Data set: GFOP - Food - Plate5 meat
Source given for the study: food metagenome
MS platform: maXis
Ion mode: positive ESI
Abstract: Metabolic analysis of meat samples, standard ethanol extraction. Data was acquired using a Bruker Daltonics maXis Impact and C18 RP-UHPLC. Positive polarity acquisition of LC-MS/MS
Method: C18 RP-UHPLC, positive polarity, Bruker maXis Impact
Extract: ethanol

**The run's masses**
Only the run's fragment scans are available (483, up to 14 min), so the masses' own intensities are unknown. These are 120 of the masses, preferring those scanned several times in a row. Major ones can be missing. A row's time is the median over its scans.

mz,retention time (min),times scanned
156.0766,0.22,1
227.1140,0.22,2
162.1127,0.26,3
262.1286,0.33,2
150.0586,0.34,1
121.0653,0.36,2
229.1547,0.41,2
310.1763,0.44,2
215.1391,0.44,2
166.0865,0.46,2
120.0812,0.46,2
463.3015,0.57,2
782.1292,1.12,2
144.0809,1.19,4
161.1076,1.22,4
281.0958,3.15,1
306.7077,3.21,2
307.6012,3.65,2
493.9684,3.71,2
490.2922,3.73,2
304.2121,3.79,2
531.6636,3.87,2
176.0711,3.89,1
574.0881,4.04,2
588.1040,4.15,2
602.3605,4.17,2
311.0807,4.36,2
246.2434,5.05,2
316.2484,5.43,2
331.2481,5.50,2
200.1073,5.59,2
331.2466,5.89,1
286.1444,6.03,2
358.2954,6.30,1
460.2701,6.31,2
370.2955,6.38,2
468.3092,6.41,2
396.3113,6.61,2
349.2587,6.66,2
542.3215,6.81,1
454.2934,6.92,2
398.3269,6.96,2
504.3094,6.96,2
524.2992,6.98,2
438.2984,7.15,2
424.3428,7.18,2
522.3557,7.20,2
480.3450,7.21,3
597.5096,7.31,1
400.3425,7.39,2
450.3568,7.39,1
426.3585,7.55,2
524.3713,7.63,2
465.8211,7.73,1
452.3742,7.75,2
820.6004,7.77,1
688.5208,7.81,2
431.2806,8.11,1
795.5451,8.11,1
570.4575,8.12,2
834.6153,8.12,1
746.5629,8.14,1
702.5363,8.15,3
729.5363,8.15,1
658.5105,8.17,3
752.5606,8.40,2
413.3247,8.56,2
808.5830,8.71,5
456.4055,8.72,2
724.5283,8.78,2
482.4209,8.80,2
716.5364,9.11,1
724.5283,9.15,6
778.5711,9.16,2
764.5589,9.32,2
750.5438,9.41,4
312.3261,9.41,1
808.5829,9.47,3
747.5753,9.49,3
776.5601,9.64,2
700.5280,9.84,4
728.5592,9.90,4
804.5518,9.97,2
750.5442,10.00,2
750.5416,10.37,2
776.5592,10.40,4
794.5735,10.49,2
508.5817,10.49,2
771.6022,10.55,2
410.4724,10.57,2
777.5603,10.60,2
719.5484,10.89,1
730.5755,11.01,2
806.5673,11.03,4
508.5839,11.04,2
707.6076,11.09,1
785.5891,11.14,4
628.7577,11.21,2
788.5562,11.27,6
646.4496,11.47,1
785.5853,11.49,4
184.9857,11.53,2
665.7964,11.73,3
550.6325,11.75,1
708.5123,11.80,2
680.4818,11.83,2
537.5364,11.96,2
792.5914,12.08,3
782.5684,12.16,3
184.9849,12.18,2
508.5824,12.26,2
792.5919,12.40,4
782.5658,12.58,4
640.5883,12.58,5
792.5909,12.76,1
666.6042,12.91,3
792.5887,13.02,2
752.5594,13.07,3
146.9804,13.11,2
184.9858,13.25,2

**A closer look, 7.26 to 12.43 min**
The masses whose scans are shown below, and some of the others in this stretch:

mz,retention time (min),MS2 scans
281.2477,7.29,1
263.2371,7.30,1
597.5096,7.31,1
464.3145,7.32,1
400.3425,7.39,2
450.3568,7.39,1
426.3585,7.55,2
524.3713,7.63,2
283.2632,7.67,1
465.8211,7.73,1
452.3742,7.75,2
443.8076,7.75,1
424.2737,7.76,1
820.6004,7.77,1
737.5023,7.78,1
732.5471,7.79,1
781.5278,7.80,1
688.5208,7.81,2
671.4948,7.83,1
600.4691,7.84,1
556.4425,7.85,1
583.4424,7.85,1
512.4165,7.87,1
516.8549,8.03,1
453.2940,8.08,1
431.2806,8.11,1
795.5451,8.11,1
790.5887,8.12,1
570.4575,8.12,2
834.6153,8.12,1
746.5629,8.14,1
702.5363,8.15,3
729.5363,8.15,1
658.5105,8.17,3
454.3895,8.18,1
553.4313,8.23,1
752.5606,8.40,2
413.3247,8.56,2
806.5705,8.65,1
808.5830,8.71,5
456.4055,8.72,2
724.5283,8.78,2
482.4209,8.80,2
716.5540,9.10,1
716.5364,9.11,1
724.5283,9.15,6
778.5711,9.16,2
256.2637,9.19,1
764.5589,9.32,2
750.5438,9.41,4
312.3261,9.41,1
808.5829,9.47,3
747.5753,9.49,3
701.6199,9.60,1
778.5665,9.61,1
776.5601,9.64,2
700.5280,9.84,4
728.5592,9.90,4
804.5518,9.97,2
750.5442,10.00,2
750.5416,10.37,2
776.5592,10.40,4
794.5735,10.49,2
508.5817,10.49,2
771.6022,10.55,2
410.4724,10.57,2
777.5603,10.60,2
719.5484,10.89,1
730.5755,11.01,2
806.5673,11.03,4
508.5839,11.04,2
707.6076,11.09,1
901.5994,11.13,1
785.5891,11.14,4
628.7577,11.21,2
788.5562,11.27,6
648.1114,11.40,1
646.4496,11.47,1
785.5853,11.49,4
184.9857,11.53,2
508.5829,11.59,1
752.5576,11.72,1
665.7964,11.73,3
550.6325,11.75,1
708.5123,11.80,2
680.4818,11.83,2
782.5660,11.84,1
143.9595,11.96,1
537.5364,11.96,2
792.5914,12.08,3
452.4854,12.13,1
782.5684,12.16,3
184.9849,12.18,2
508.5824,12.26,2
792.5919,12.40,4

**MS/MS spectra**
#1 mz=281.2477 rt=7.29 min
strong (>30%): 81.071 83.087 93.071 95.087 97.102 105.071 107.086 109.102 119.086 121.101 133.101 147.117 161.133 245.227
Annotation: The ion is C18H33O2+. Class: Fatty Acyls.
Peak formulas, by exact mass: 93.071 C7H9+ loss of C11H24O2; 95.087 C7H11+ loss of C11H22O2; 97.102 C7H13+ loss of C11H20O2; 105.071 C8H9+; 107.086 C8H11+ loss of C10H22O2; 109.102 C8H13+ loss of C10H20O2; 119.086 C9H11+; 121.101 C9H13+ loss of C9H20O2; 133.101 C10H13+; 147.117 C11H15+; 245.227 C18H29+ loss of 2 H2O

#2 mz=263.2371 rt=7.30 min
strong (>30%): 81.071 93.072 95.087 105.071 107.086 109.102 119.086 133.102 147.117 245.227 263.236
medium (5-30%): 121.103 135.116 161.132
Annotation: The ion is C18H31O+. Class: Fatty Acyls.
Peak formulas, by exact mass: 81.071 C6H9+ loss of C12H22O; 105.071 C8H9+ loss of C10H22O; 107.086 C8H11+ loss of C10H20O; 109.102 C8H13+ loss of C10H18O; 119.086 C9H11+ loss of C9H20O; 133.102 C10H13+ loss of C8H18O; 147.117 C11H15+ loss of C7H16O; 161.132 C12H17+ loss of C6H14O; 245.227 C18H29+ loss of H2O; 263.236 C18H31O+ (precursor)

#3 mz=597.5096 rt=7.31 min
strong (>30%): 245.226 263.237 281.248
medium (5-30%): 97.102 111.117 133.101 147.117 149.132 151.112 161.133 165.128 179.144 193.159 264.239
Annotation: The ion is C36H69O6+. Class: Fatty Acyls.
Peak formulas, by exact mass: 97.102 C7H13+; 111.117 C8H15+; 133.101 C10H13+; 147.117 C11H15+; 149.132 C11H17+; 151.112 C10H15O+; 161.133 C12H17+; 165.128 C11H17O+; 179.144 C12H19O+; 193.159 C13H21O+; 263.237 C18H31O+; 281.248 C18H33O2+

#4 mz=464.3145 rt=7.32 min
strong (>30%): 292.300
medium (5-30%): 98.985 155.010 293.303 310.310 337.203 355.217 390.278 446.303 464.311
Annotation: C23H47NO6P+; most likely C23H46NO6P as [M+H]+. No structure assigned. Class: Glycerophospholipids.
Peak formulas, by exact mass: 98.985 H4O4P+; 292.300 C20H38N+ loss of C3H9O6P; 310.310 C20H40NO+ loss of C3H7O5P; 390.278 C20H41NO4P+ loss of C3H6O2; 446.303 C23H45NO5P+ loss of H2O; 464.311 C23H47NO6P+ (precursor)
Ranked candidates for C23H46NO6P [M+H]+: CCCCCC=CCC=CCCCCCCCCNCCOP(=O)(O)OCC(O)CO (in silico), p=14%; something else, p=86%

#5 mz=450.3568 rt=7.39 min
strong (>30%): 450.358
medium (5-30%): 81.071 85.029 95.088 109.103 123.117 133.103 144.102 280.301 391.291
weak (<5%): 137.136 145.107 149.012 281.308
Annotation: Tentative composition C25H49NNaO4+. This ion alone may not settle the call.
Peak formulas, by exact mass: 85.029 C4H5O2+; 123.117 C9H15+; 144.102 C7H14NO2+; 280.301 C19H38N+ loss of C6H11NaO4; 450.358 C25H49NNaO4+ (precursor)

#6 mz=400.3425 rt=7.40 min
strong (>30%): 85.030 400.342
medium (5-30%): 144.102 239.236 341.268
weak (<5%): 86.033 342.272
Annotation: The ion is C23H46NO4+. This scan alone may not settle the call.

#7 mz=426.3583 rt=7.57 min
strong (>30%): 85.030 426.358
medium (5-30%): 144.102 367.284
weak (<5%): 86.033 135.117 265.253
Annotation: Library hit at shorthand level: CAR 18:1 | C25H47NO4 | [M+H]+. Class: acylcarnitine.
Peak formulas, by exact mass: 135.117 C10H15+; 144.102 C7H14NO2+; 265.253 C18H33O+ loss of C7H15NO3; 367.284 C22H39O4+ loss of C3H9N; 426.358 C25H48NO4+ (precursor)

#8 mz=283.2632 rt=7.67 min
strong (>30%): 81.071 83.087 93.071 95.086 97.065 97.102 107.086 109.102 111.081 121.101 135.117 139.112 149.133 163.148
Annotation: C18H35O2+; most likely C18H34O2 as [M+H]+. No structure assigned. Class: Fatty Acyls.
Peak formulas, by exact mass: 93.071 C7H9+; 95.086 C7H11+ loss of C11H24O2; 97.065 C6H9O+ loss of C12H26O; 97.102 C7H13+ loss of C11H22O2; 107.086 C8H11+; 109.102 C8H13+ loss of C10H22O2; 111.081 C7H11O+ loss of C11H24O; 121.101 C9H13+; 135.117 C10H15+; 139.112 C9H15O+ loss of C9H20O; 149.133 C11H17+

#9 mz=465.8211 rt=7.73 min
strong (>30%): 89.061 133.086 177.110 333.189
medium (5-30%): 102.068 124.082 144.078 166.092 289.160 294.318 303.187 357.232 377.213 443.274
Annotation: Low-mass fragments fit 144.078 C5H10N3O2+, 133.086 C6H13O3+.

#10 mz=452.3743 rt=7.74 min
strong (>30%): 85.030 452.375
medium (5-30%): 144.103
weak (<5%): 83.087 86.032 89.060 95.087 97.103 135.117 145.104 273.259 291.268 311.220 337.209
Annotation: The ion is C27H50NO4+. This scan alone may not settle the call.

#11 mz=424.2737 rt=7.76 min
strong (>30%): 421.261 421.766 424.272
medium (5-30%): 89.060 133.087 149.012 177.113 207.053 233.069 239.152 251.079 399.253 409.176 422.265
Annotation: Low-mass fragments fit 133.087 C6H13O3+, 89.060 C4H9O2+.

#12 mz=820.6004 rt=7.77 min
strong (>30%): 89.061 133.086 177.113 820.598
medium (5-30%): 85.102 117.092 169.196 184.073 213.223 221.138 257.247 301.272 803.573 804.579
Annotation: C40H86NO15+; most likely C40H82O15 as [M+NH4]+. No structure assigned. Class: Organooxygen compounds.
Peak formulas, by exact mass: 85.102 C6H13+; 117.092 C6H13O2+; 133.086 C6H13O3+; 169.196 C12H25+; 177.113 C8H17O4+; 803.573 C40H83O15+ loss of NH3; 820.598 C40H86NO15+ (precursor)
Ranked candidates for C40H82O15 [M+NH4]+: CCCCCCCCCCCCOCCOCCOCCOCCOCCOCCOCCOCCOCCOCCOCCOCCOCCOCCO, p=44%; something else, p=56%

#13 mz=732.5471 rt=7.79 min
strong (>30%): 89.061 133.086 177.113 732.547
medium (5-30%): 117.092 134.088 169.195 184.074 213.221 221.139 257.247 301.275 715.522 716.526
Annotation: [M+NH4]+ of C36H74O13; a weak lead is CCCCCCCCCCCCOCCOCCOCCOCCOCCOCCOCCOCCOCCOCCOCCOCCO or something close to it. Class: Organooxygen compounds.
Peak formulas, by exact mass: 89.061 C4H9O2+; 117.092 C6H13O2+; 133.086 C6H13O3+; 177.113 C8H17O4+; 213.221 C14H29O+; 221.139 C10H21O5+; 257.247 C16H33O2+; 301.275 C18H37O3+; 715.522 C36H75O13+ loss of NH3; 732.547 C36H78NO13+ (precursor)
Ranked candidates for C36H74O13 [M+NH4]+: CCCCCCCCCCCCOCCOCCOCCOCCOCCOCCOCCOCCOCCOCCOCCOCCO, p=42%; something else, p=58%

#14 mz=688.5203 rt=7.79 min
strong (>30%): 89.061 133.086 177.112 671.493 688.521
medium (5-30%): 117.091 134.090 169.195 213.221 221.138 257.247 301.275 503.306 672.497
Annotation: C34H74NO12+; most likely C34H70O12 as [M+NH4]+. No structure assigned. Class: Organooxygen compounds.
Peak formulas, by exact mass: 89.061 C4H9O2+; 117.091 C6H13O2+; 133.086 C6H13O3+; 169.195 C12H25+; 177.112 C8H17O4+; 221.138 C10H21O5+; 257.247 C16H33O2+; 301.275 C18H37O3+; 503.306 C22H47O12+ loss of C12H27N; 688.521 C34H74NO12+ (precursor)
Ranked candidates for C34H70O12 [M+NH4]+: CCCCCCCCCCCCOCCOCCOCCOCCOCCOCCOCCOCCOCCOCCOCCO, p=48%; something else, p=52%

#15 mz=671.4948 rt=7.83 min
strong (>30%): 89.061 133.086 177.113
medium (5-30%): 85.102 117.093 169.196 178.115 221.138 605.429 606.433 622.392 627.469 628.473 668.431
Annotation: Comes out with scan 14, and the two masses fit one molecule, C34H70O12, as [M+NH4]+ there and [M+H]+ here. [M+H]+ of C34H70O12; a weak lead is CCCCCCCCCCCCOCCOCCOCCOCCOCCOCCOCCOCCOCCOCCOCCO or something close to it. Class: Organooxygen compounds.
Peak formulas, by exact mass: 85.102 C6H13+; 133.086 C6H13O3+; 169.196 C12H25+; 177.113 C8H17O4+; 221.138 C10H21O5+; 605.429 C32H61O10+; 627.469 C32H67O11+ loss of C2H4O

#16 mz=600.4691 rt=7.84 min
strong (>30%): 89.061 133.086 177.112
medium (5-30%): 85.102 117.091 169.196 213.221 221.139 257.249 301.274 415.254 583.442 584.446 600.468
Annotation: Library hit: Polidocanol; C30H62O10; [M+NH4]+; CCCCCCCCCCCCOCCOCCOCCOCCOCCOCCOCCOCCOCCO. Chain isomers are possible. (Organic oxygen compounds / Organooxygen compounds).
Peak formulas, by exact mass: 85.102 C6H13+; 89.061 C4H9O2+; 117.091 C6H13O2+; 133.086 C6H13O3+; 169.196 C12H25+; 177.112 C8H17O4+; 213.221 C14H29O+; 221.139 C10H21O5+; 257.249 C16H33O2+; 301.274 C18H37O3+; 415.254 C18H39O10+ loss of C12H27N; 583.442 C30H63O10+ loss of NH3; 600.468 C30H66NO10+ (precursor)

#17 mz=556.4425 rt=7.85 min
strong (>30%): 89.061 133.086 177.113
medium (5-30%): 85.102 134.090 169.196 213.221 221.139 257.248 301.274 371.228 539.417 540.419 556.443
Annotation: [M+NH4]+ of C28H58O9; a weak lead is Octaethylene glycol monododecyl ether, CCCCCCCCCCCCOCCOCCOCCOCCOCCOCCOCCOCCO or something close to it. Class: Organooxygen compounds.
Peak formulas, by exact mass: 85.102 C6H13+; 89.061 C4H9O2+; 133.086 C6H13O3+; 169.196 C12H25+; 177.113 C8H17O4+; 221.139 C10H21O5+; 257.248 C16H33O2+; 301.274 C18H37O3+; 371.228 C16H35O9+ loss of C12H27N; 539.417 C28H59O9+ loss of NH3; 556.443 C28H62NO9+ (precursor)

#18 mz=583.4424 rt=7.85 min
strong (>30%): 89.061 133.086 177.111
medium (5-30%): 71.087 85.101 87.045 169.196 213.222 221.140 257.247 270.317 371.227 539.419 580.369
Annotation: Appears at about the same time as scan 16, and together they fit one molecule, C30H62O10, as [M+NH4]+ there and [M+H]+ here. [M+H]+ of C30H62O10; a weak lead is Polidocanol, CCCCCCCCCCCCOCCOCCOCCOCCOCCOCCOCCOCCOCCO or something close to it. This ion alone may not settle the call.
Peak formulas, by exact mass: 85.101 C6H13+; 87.045 C4H7O2+; 89.061 C4H9O2+; 133.086 C6H13O3+; 169.196 C12H25+; 213.222 C14H29O+; 221.140 C10H21O5+

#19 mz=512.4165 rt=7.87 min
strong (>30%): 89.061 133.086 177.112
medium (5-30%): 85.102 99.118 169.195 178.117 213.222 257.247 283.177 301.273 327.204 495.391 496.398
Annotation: [M+NH4]+ of C26H54O8; a weak lead is Dodecylheptaglycol, CCCCCCCCCCCCOCCOCCOCCOCCOCCOCCOCCO or something close to it. Class: Organooxygen compounds.
Peak formulas, by exact mass: 85.102 C6H13+; 99.118 C7H15+; 133.086 C6H13O3+; 169.195 C12H25+; 177.112 C8H17O4+; 213.222 C14H29O+; 257.247 C16H33O2+; 283.177 C12H27O7+; 495.391 C26H55O8+ loss of NH3

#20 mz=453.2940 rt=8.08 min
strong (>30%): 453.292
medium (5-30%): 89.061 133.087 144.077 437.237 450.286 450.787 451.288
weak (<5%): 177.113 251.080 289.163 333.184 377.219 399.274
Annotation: Low-mass fragments fit 144.077 C5H10N3O2+, 133.087 C6H13O3+.

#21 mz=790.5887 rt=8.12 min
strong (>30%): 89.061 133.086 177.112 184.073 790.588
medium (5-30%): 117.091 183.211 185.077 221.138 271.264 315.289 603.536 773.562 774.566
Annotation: Low-mass fragments fit 133.086 C6H13O3+, 117.091 C6H13O2+.

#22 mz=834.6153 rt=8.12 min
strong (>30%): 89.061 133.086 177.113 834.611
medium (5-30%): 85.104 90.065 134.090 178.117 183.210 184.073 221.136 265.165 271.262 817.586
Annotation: Low-mass fragments fit 133.086 C6H13O3+.

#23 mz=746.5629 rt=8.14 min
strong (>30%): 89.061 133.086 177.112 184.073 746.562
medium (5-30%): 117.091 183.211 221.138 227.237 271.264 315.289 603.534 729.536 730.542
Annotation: Low-mass fragments fit 133.086 C6H13O3+, 117.091 C6H13O2+.

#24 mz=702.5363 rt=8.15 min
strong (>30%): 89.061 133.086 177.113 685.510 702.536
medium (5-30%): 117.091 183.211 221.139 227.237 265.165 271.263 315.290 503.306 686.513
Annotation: [M+NH4]+ of C35H72O12; a weak lead is CCCCCCCCCCCCCOCCOCCOCCOCCOCCOCCOCCOCCOCCOCCOCCO or something close to it. Class: Organooxygen compounds.
Peak formulas, by exact mass: 89.061 C4H9O2+; 117.091 C6H13O2+; 133.086 C6H13O3+; 177.113 C8H17O4+; 183.211 C13H27+; 221.139 C10H21O5+; 265.165 C12H25O6+; 271.263 C17H35O2+; 315.290 C19H39O3+; 702.536 C35H76NO12+ (precursor)
Ranked candidates for C35H72O12 [M+NH4]+: CCCCCCCCCCCCCOCCOCCOCCOCCOCCOCCOCCOCCOCCOCCOCCO, p=41%; CC(C)CCCCCCCCCCOCCOCCOCCOCCOCCOCCOCCOCCOCCOCCOCCO, p=7%; something else, p=52%

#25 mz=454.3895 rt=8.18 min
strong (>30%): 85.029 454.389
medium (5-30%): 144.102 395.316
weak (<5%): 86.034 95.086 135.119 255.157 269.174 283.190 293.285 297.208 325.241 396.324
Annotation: Level 3: CAR 20:1 | C27H51NO4 | [M+H]+.
Peak formulas, by exact mass: 85.029 C4H5O2+; 95.086 C7H11+; 144.102 C7H14NO2+; 293.285 C20H37O+ loss of C7H15NO3; 297.208 C17H29O4+ loss of C10H23N; 454.389 C27H52NO4+ (precursor)

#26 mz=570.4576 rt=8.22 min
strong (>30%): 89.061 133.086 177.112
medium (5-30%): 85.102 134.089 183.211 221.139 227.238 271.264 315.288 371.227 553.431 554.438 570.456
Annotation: C29H64NO9+; most likely C29H60O9 as [M+NH4]+. No structure assigned. Class: Organooxygen compounds.
Peak formulas, by exact mass: 85.102 C6H13+; 89.061 C4H9O2+; 133.086 C6H13O3+; 177.112 C8H17O4+; 183.211 C13H27+; 221.139 C10H21O5+; 227.238 C15H31O+; 271.264 C17H35O2+; 570.456 C29H64NO9+ (precursor)
Ranked candidates for C29H60O9 [M+NH4]+: CCCCCCCCCCCCCOCCOCCOCCOCCOCCOCCOCCOCCO, p=33%; CC(C)CCCCCCCCCCOCCOCCOCCOCCOCCOCCOCCOCCO, p=7%; something else, p=60%

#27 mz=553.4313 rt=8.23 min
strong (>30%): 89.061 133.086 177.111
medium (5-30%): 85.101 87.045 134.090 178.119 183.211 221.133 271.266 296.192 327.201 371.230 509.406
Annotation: C29H61O9+; most likely C29H60O9 as [M+H]+. No structure assigned.
Peak formulas, by exact mass: 85.101 C6H13+; 87.045 C4H7O2+; 89.061 C4H9O2+; 133.086 C6H13O3+; 183.211 C13H27+; 221.133 C17H17+; 371.230 C16H35O9+ loss of C13H26; 509.406 C27H57O8+ loss of C2H4O
Ranked candidates for C29H60O9 [M+H]+: CCCCCCCCCCCC(C)OCCOCCOCCOCCOCCOCCOCCOCCO, p=14%; CCCCCCCCCCCCCOCCOCCOCCOCCOCCOCCOCCOCCO, p=11%; something else, p=75%

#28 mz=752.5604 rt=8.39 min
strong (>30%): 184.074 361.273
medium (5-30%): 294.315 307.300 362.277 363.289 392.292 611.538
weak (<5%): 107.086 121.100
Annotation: The ion is C43H79NO7P+. Class: Glycerophospholipids.
Peak formulas, by exact mass: 107.086 C8H11+; 307.300 C21H39O+

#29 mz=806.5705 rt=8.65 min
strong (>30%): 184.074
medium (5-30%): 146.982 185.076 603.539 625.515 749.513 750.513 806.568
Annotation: C46H81NO8P+; most likely C46H80NO8P as [M+H]+. No structure assigned. Class: Glycerophospholipids.
Peak formulas, by exact mass: 749.513 C43H74O8P+ loss of C3H7N; 806.568 C46H81NO8P+ (precursor)

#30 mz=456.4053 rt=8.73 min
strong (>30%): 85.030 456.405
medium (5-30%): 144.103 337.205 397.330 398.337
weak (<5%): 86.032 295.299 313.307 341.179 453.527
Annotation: The ion is C27H54NO4+. This scan alone may not settle the call.

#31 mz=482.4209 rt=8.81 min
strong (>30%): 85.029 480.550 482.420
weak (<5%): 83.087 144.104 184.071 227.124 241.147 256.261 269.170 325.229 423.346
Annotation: acylcarnitine; CAR 22:1; C29H55NO4; [M+H]+.
Peak formulas, by exact mass: 85.029 C4H5O2+; 482.420 C29H56NO4+ (precursor)

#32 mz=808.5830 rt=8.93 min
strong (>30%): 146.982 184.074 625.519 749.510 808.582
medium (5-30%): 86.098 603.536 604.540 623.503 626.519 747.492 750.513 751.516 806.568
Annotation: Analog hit: PC 34:1 | [M+Na]+ | delta +26.0157 | +C2H2. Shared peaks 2, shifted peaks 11. Formula C44H84NO8P, [M+Na]+. The link is tentative.
Peak formulas, by exact mass: 146.982 C2H5NaO4P+; 603.536 C39H71O4+; 749.510 C41H75NaO8P+ loss of C3H9N; 808.582 C44H84NNaO8P+ (precursor)

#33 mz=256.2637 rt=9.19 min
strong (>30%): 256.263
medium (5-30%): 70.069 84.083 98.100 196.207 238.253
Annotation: C16H34NO+; most likely C16H33NO as [M+H]+. No structure assigned.

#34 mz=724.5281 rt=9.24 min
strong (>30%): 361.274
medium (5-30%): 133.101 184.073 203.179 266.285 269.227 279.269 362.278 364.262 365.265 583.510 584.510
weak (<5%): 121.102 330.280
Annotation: The ion is C41H75NO7P+. Class: Glycerophospholipids.
Peak formulas, by exact mass: 121.102 C9H13+; 133.101 C10H13+; 203.179 C15H23+; 266.285 C18H36N+; 269.227 C20H29+; 279.269 C19H35O+; 330.280 C22H36NO+; 361.274 C23H37O3+; 364.262 C18H39NO4P+; 583.510 C39H67O3+ loss of C2H8NO4P

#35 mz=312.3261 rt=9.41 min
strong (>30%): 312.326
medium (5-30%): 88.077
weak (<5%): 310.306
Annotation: C20H42NO+; most likely C20H41NO as [M+H]+. No structure assigned. This scan alone may not settle the call.
Peak formulas, by exact mass: 88.077 C4H10NO+; 312.326 C20H42NO+ (precursor)
Ranked candidates for C20H41NO [M+H]+: N-hexadecylbutanamide, CCCCCCCCCCCCCCCCNC(=O)CCC, p=14%; N-hexadecyl-2-methylpropanamide, CCCCCCCCCCCCCCCCNC(=O)C(C)C, p=5%; 4-hexadecylmorpholine, CCCCCCCCCCCCCCCCN1CCOCC1, p=4%; something else, p=77%

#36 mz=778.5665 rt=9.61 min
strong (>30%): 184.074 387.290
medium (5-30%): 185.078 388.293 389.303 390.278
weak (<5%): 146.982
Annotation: Tentative composition C45H79NO7P+. What was isolated is the M+2 isotope of that ion.

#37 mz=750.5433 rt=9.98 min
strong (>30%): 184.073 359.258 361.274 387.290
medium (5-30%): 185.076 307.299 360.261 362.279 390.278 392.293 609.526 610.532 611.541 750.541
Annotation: Tentative composition C41H78NNaO7P+. Class: Glycerophospholipids. This ion alone may not settle the call.
Peak formulas, by exact mass: 307.299 C19H40NaO+; 359.258 C23H35O3+; 361.274 C23H37O3+; 387.290 C25H39O3+; 610.532 C35H74NNaO3P+ loss of C6H4O4; 611.541 C39H72NaO3+ loss of C2H6NO4P; 750.541 C41H78NNaO7P+ (precursor)

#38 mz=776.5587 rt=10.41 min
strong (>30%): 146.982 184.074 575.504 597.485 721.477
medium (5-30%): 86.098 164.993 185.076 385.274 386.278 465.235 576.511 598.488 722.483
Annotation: Tentative composition C45H79NO7P+.

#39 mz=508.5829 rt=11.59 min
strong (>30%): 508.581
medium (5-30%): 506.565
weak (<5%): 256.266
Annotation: Tentative composition C35H74N+. This scan alone may not settle the call.

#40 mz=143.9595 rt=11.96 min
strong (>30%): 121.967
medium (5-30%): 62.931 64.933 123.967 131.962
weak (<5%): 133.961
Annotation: Reads as inorganic or metal-containing ion.

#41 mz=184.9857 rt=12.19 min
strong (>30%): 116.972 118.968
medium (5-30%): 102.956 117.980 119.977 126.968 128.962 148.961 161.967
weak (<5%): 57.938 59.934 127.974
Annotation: Reads as inorganic or metal-containing ion.

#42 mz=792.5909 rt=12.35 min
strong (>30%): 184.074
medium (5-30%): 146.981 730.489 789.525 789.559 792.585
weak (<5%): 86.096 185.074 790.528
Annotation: Likely the lipid PC O-38:6 (C46H82NO7P, [M+H]+).
Peak formulas, by exact mass: 86.096 C5H12N+; 792.585 C46H83NO7P+ (precursor)

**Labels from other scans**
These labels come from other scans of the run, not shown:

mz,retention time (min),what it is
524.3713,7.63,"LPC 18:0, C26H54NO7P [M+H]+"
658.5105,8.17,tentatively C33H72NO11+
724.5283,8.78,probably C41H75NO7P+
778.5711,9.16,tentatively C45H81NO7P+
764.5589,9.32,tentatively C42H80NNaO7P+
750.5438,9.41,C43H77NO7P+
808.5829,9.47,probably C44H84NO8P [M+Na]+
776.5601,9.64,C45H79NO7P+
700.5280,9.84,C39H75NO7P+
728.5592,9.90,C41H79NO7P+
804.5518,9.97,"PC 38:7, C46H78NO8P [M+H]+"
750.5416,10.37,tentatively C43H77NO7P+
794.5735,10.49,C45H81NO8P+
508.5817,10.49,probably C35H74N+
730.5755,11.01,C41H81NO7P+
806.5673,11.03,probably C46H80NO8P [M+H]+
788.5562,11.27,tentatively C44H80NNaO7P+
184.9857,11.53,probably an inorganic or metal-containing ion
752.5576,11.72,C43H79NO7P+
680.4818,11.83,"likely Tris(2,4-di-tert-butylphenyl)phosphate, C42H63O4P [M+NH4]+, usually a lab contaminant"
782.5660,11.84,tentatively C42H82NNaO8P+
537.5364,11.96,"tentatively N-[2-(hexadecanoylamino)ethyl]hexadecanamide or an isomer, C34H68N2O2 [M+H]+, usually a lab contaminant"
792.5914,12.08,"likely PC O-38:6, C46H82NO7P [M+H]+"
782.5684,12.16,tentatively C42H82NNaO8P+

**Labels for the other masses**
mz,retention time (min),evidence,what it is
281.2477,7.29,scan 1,C18H33O2+
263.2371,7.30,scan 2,C18H31O+
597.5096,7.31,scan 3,C36H69O6+
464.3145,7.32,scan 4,probably C23H46NO6P [M+H]+
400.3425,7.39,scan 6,probably C23H46NO4+
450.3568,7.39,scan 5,tentatively C25H49NNaO4+
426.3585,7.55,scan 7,"putatively CAR 18:1, C25H47NO4 [M+H]+"
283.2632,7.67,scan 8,probably C18H34O2 [M+H]+
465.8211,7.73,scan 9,unassigned
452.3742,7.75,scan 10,probably C27H50NO4+
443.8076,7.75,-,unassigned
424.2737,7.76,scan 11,unassigned
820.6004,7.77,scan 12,probably C40H82O15 [M+NH4]+
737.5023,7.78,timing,"probably [M+Na]+ of the molecule that gives 732.5471 (C36H74O13), usually a lab contaminant"
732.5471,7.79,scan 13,"tentatively CCCCCCCCCCCCOCCOCCOCCOCCOCCOCCOCCOCCOCCOCCOCCOCCO or an isomer, C36H74O13 [M+NH4]+, usually a lab contaminant"
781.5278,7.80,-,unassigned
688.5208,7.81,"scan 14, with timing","probably [M+NH4]+ of the molecule that gives 671.4948 (C34H70O12), usually a lab contaminant"
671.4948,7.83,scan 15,"tentatively CCCCCCCCCCCCOCCOCCOCCOCCOCCOCCOCCOCCOCCOCCOCCO or an isomer, C34H70O12 [M+H]+, usually a lab contaminant"
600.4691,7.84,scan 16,"putatively Polidocanol or an isomer, C30H62O10 [M+NH4]+, usually a lab contaminant"
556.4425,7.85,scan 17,"tentatively Octaethylene glycol monododecyl ether or an isomer, C28H58O9 [M+NH4]+, usually a lab contaminant"
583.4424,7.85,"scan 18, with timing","probably [M+H]+ of the molecule that gives 600.4691 (putatively Polidocanol or an isomer), usually a lab contaminant"
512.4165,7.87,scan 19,"tentatively Dodecylheptaglycol or an isomer, C26H54O8 [M+NH4]+, usually a lab contaminant"
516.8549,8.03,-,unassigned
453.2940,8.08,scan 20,unassigned
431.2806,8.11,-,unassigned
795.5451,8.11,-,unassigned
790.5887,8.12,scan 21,unassigned
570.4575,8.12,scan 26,probably C29H60O9 [M+NH4]+
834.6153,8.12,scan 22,unassigned
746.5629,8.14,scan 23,unassigned
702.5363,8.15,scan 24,"tentatively CCCCCCCCCCCCCOCCOCCOCCOCCOCCOCCOCCOCCOCCOCCOCCO or an isomer, C35H72O12 [M+NH4]+, usually a lab contaminant"
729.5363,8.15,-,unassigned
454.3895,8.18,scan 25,"CAR 20:1, C27H51NO4 [M+H]+"
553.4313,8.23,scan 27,probably C29H60O9 [M+H]+
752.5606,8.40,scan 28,C43H79NO7P+
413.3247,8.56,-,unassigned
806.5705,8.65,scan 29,probably C46H80NO8P [M+H]+
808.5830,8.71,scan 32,probably C44H84NO8P [M+Na]+
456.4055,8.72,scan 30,probably C27H54NO4+
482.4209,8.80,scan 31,"CAR 22:1, C29H55NO4 [M+H]+"
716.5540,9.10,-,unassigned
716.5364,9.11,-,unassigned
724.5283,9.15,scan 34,C41H75NO7P+
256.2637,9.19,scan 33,probably C16H33NO [M+H]+
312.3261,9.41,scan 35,probably C20H41NO [M+H]+
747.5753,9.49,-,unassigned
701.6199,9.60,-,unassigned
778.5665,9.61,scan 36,perhaps an isotope peak of C45H79NO7P+
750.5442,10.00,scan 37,tentatively C41H78NNaO7P+
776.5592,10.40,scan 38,tentatively C45H79NO7P+
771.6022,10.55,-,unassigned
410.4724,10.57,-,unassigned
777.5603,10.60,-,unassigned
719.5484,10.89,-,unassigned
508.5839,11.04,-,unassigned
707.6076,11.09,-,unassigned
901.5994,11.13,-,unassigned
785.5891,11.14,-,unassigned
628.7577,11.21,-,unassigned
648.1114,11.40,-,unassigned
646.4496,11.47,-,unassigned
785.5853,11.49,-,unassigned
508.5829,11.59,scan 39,tentatively C35H74N+
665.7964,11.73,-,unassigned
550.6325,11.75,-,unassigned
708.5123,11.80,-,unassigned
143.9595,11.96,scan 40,probably an inorganic or metal-containing ion
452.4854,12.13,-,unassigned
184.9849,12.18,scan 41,probably an inorganic or metal-containing ion
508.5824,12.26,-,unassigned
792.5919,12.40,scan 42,"likely PC O-38:6, C46H82NO7P [M+H]+"

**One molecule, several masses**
- At 7.79 min, 2 masses probably come from one molecule, tentatively CCCCCCCCCCCCOCCOCCOCCOCCOCCOCCOCCOCCOCCOCCOCCOCCO or an isomer (C36H74O13), usually a lab contaminant: 732.5471 [M+NH4]+ and 737.5023 [M+Na]+.
- At 7.83 min, 2 masses probably come from one molecule, tentatively CCCCCCCCCCCCOCCOCCOCCOCCOCCOCCOCCOCCOCCOCCOCCO or an isomer (C34H70O12), usually a lab contaminant: 671.4948 [M+H]+ and 688.5208 [M+NH4]+.
- At 7.84 min, 2 masses probably come from one molecule, putatively Polidocanol or an isomer (C30H62O10), usually a lab contaminant: 600.4691 [M+NH4]+ and 583.4424 [M+H]+.